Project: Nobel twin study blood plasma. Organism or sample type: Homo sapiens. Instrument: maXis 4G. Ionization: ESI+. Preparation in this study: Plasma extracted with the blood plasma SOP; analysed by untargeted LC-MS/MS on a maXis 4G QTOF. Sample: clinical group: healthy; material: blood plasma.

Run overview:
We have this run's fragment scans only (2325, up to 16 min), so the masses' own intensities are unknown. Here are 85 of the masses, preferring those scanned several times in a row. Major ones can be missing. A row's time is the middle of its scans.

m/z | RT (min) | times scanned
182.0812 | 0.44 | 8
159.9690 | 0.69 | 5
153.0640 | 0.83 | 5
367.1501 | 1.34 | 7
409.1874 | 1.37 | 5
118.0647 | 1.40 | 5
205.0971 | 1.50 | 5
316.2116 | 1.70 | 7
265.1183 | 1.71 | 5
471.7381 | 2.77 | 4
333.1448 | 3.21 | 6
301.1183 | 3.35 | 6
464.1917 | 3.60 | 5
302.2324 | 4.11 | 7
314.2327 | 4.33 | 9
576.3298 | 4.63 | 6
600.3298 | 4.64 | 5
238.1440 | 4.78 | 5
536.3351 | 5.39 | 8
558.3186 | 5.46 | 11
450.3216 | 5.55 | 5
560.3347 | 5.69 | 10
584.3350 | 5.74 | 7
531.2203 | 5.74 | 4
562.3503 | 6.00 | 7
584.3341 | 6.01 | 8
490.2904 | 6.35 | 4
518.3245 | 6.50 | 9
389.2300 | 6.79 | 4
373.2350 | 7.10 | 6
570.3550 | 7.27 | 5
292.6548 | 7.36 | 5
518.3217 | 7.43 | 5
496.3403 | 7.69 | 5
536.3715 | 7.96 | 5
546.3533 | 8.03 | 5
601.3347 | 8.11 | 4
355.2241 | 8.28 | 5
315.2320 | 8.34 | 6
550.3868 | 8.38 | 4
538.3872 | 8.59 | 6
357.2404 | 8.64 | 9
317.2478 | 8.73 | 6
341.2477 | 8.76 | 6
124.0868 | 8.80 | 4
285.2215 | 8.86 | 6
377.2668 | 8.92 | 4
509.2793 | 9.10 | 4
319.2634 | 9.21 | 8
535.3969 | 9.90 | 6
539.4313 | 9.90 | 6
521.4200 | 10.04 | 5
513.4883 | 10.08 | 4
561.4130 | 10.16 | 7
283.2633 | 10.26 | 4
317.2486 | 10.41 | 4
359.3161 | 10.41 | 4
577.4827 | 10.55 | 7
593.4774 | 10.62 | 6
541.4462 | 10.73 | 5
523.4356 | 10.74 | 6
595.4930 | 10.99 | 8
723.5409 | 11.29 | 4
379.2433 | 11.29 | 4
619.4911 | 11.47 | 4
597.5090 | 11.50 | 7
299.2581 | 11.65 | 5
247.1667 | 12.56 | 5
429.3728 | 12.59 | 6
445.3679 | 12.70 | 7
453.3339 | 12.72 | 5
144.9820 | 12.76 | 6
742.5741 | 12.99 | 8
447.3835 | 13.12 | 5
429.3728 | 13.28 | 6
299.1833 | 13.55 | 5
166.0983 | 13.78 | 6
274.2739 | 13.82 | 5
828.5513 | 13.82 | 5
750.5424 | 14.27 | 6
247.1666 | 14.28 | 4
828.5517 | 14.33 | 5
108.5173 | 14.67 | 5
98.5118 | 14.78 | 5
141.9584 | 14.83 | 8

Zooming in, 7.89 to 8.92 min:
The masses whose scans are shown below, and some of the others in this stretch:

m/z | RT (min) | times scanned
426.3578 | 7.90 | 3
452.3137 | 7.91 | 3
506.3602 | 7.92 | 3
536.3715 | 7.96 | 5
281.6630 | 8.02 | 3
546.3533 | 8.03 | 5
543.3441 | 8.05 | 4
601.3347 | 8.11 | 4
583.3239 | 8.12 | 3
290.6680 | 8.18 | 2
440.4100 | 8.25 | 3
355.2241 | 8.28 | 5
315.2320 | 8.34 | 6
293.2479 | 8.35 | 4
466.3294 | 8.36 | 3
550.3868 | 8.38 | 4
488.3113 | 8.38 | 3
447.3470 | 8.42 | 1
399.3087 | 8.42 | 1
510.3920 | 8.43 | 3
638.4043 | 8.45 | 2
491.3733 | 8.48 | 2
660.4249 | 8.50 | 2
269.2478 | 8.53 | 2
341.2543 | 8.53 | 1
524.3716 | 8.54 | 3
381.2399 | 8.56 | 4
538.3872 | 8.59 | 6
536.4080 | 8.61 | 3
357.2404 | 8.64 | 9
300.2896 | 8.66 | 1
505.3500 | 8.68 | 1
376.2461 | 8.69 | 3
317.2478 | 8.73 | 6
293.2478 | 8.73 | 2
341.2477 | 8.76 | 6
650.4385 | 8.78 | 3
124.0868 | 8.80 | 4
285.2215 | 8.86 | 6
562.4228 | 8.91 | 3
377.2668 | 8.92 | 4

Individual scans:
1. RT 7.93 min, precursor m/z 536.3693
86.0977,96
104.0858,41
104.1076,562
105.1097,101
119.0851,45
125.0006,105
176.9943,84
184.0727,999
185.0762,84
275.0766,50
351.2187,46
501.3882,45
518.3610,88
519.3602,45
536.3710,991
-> LPC 19:1, C27H54NO7P, [M+H]+; lysophosphatidylcholine by its class-specific fragments.
Fragment ions: m/z 104.1076 C5H14NO+; m/z 119.0851 C9H11+; m/z 125.0006 C2H6O4P+; m/z 176.9943 C5H6O5P+; m/z 184.0727 C5H15NO4P+; m/z 518.3610 C27H53NO6P+ loss of H2O; m/z 536.3710 C27H55NO7P+ (precursor)

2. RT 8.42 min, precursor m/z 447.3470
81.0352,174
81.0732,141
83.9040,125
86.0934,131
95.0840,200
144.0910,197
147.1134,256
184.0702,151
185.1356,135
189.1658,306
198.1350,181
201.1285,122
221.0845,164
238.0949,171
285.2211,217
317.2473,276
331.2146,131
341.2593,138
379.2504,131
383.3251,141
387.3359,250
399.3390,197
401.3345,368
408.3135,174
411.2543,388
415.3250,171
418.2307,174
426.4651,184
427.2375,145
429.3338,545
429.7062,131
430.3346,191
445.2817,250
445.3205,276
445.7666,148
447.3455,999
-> Ion formula C28H47O4+; adduct and structure open. Some main peaks are unassigned, so the spectrum may be mixed.

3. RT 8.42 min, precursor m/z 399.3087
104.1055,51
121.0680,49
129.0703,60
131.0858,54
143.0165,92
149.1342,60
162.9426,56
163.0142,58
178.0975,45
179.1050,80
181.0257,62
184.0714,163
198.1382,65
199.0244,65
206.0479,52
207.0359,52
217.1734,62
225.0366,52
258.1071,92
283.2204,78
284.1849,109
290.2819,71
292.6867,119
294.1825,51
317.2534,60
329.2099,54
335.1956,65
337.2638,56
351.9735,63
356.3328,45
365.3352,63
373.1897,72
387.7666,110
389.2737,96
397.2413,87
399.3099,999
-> By mass alone: 131.0858 C10H11+, 129.0703 C10H9+. No confident formula. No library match.

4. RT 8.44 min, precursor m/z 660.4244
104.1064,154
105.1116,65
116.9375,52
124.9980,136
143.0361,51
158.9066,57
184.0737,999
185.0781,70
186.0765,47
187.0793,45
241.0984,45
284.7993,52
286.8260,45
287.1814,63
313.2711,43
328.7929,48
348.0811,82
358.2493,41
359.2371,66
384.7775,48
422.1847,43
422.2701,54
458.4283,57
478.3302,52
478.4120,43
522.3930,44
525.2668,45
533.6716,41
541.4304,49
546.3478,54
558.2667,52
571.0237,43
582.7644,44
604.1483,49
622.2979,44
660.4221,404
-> Ion formula probably C34H63NO9P+. Class: Glycerophospholipids.
Fragment ions: m/z 104.1064 C5H14NO+; m/z 184.0737 C5H15NO4P+; m/z 241.0984 C12H18O3P+; m/z 358.2493 C19H37NO3P+; m/z 359.2371 C26H31O+; m/z 522.3930 C27H57NO6P+; m/z 660.4221 C34H63NO9P+ (precursor)

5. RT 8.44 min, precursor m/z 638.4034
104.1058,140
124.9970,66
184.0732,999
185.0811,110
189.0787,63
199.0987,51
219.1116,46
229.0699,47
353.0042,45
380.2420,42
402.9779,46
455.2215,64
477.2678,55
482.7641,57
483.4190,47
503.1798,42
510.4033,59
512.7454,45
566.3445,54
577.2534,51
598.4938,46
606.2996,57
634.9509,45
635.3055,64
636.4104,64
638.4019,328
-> Ion formula probably C31H61NO10P+. Class: Glycerophospholipids.
Fragment ions: m/z 104.1058 C5H14NO+; m/z 184.0732 C5H15NO4P+; m/z 185.0811 C9H13O4+; m/z 229.0699 C10H13O6+; m/z 566.3445 C27H53NO9P+ loss of C4H8O; m/z 638.4019 C31H61NO10P+ (precursor)

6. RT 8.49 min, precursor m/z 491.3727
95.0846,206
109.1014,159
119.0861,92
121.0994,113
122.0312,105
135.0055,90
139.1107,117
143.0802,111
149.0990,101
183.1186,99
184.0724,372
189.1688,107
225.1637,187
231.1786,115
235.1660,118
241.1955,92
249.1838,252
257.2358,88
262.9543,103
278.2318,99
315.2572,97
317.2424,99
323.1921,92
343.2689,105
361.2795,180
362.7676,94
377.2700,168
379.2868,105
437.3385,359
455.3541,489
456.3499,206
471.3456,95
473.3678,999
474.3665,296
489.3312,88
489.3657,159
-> By mass alone: 109.1014 C8H13+. No confident formula. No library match.

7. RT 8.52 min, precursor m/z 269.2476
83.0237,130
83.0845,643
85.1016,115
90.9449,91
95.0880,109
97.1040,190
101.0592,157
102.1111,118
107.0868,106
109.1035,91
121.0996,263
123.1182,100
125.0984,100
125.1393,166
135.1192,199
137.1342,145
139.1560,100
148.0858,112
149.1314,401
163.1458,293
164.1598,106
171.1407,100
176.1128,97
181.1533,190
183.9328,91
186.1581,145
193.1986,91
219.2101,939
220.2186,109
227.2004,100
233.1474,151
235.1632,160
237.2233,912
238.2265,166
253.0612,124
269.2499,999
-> Losses from the precursor: C3H6 to 227.2004. By mass alone: 85.1016 C6H13+. No confident formula. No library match.

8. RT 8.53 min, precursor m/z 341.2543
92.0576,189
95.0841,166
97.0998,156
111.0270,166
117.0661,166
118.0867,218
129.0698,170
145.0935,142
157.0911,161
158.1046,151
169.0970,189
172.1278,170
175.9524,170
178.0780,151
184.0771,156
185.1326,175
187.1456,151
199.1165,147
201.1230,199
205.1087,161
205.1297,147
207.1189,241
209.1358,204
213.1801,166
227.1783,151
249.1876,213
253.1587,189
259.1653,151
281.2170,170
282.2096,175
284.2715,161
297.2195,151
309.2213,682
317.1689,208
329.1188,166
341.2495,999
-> By mass alone: 169.0970 C8H13N2O2+, 129.0698 C10H9+, 118.0867 C5H12NO2+, 117.0661 C4H9N2O2+. No confident formula. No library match.

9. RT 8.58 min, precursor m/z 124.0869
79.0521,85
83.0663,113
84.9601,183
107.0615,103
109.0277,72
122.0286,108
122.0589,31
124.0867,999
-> Ion C6H10N3+, likely [M+H]+ of C6H9N3; structure open.

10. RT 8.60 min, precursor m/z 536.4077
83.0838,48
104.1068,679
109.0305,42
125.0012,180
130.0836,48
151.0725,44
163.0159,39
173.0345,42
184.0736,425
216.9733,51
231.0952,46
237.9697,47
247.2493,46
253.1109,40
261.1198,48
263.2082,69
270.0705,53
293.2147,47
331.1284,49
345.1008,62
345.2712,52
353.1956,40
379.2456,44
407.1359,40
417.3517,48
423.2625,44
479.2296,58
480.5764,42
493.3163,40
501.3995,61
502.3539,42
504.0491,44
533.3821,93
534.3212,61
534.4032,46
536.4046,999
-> A weak lead: LPC O-20:1, C28H58NO6P, [M+H]+.
Fragment ions: m/z 104.1068 C5H14NO+; m/z 163.0159 C5H8O4P+; m/z 184.0736 C5H15NO4P+; m/z 536.4046 C28H59NO6P+ (precursor)

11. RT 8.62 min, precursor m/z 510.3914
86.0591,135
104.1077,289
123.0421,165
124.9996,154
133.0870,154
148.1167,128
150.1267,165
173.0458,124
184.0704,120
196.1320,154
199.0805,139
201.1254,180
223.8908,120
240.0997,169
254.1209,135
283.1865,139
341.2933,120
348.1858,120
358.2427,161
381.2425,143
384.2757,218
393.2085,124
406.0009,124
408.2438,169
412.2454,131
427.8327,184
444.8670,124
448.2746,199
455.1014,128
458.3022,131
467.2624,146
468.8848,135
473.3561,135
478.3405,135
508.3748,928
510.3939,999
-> Ion C26H57NO6P+, likely [M+H]+ of C26H56NO6P; structure open.

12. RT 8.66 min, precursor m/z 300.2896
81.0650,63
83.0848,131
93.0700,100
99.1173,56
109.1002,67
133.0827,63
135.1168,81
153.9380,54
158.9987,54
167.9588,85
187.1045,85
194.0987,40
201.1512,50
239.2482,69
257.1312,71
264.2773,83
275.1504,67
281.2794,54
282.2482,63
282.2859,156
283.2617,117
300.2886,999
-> Ion formula C18H38NO2+; adduct and structure open.

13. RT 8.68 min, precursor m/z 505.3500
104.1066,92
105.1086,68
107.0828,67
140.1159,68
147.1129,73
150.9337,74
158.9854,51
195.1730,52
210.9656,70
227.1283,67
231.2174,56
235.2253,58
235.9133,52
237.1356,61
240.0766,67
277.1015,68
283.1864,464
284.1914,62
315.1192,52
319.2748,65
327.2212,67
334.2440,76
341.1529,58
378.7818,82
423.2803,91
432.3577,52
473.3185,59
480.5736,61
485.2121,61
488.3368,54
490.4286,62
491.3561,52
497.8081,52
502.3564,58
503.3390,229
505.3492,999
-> Ion formula probably C28H50NaO6+. A better scan would help confirm this.

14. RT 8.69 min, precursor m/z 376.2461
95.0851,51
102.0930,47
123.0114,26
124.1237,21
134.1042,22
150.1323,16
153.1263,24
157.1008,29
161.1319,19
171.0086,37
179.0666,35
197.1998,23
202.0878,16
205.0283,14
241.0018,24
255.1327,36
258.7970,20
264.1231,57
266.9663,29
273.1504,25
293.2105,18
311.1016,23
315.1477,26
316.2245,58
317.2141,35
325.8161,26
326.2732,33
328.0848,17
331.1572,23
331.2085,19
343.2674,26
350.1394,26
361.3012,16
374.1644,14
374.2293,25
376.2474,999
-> Ion formula probably C20H35NNaO4+.

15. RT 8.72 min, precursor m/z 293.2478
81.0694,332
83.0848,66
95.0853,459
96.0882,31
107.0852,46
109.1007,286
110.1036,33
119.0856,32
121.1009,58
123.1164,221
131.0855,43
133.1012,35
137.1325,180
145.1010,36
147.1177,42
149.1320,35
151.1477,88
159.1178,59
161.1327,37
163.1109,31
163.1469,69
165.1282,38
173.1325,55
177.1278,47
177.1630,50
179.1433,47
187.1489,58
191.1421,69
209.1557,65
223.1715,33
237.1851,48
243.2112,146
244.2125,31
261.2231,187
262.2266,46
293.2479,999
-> A weak lead: FA 18:3 methyl ester, C19H32O2, [M+H]+.
Fragment ions: m/z 81.0694 C6H9+; m/z 83.0848 C6H11+; m/z 95.0853 C7H11+; m/z 107.0852 C8H11+; m/z 109.1007 C8H13+; m/z 119.0856 C9H11+; m/z 121.1009 C9H13+; m/z 123.1164 C9H15+; m/z 131.0855 C10H11+; m/z 133.1012 C10H13+; m/z 137.1325 C10H17+; m/z 145.1010 C11H13+; m/z 149.1320 C11H17+; m/z 151.1477 C11H19+; m/z 161.1327 C12H17+; m/z 163.1109 C11H15O+; m/z 177.1278 C12H17O+; m/z 177.1630 C13H21+; m/z 179.1433 C12H19O+; m/z 191.1421 C13H19O+; m/z 237.1851 C15H25O2+ loss of C4H8; m/z 243.2112 C18H27+; m/z 293.2479 C19H33O2+ (precursor)

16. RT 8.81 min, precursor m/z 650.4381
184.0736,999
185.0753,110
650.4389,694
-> Ion formula C33H65NO9P+; adduct and structure open. A better scan would help confirm this.
Fragment ions: m/z 184.0736 C5H15NO4P+; m/z 650.4389 C33H65NO9P+ (precursor)

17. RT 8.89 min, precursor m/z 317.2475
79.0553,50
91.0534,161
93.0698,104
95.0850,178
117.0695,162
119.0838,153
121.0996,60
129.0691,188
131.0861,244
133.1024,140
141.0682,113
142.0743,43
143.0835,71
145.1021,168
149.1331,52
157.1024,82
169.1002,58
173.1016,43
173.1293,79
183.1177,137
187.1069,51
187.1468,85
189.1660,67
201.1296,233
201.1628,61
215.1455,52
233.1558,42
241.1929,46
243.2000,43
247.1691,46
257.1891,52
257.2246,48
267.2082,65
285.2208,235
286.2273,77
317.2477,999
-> Ion formula C21H33O2+; adduct and structure open. A better scan would help confirm this.

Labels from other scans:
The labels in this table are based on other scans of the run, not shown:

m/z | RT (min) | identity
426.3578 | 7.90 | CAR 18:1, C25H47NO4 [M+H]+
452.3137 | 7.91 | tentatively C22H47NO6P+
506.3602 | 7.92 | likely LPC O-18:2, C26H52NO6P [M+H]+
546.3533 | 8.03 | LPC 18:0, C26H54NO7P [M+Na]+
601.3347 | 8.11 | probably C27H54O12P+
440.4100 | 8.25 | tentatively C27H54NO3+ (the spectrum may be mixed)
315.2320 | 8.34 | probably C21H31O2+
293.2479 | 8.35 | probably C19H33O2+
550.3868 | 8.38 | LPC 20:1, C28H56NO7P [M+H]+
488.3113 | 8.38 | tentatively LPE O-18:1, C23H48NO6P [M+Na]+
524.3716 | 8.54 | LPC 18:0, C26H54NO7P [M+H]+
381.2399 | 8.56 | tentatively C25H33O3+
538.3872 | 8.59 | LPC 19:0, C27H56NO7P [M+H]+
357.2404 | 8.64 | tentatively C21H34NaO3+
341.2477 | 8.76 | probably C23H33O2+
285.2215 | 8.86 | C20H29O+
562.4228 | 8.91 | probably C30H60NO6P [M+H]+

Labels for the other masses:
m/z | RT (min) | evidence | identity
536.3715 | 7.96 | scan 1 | LPC 19:1, C27H54NO7P [M+H]+
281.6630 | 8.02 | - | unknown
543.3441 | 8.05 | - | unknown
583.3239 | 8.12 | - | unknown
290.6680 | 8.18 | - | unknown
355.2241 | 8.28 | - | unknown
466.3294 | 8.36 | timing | probably [M+H]+ of the molecule that gives 488.3113 (tentatively LPE O-18:1)
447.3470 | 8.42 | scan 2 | probably C28H47O4+ (the spectrum may be mixed)
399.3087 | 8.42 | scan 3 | unknown
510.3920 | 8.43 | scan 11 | probably C26H56NO6P [M+H]+
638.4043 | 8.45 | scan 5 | tentatively C31H61NO10P+
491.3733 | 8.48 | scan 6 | unknown
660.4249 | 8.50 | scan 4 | tentatively C34H63NO9P+
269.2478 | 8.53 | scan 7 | unknown
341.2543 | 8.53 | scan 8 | unknown
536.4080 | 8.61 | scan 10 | tentatively LPC O-20:1, C28H58NO6P [M+H]+
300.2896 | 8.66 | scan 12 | probably C18H38NO2+
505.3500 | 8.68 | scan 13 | tentatively C28H50NaO6+
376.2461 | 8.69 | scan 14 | tentatively C20H35NNaO4+
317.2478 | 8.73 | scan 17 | probably C21H33O2+
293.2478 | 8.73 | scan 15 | tentatively FA 18:3 methyl ester, C19H32O2 [M+H]+
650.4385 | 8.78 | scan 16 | probably C33H65NO9P+
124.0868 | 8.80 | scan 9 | probably C6H9N3 [M+H]+
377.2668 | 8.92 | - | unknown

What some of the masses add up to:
- At 8.38 min, 2 masses probably come from one molecule, tentatively LPE O-18:1 (C23H48NO6P): 488.3113 [M+Na]+ and 466.3294 [M+H]+.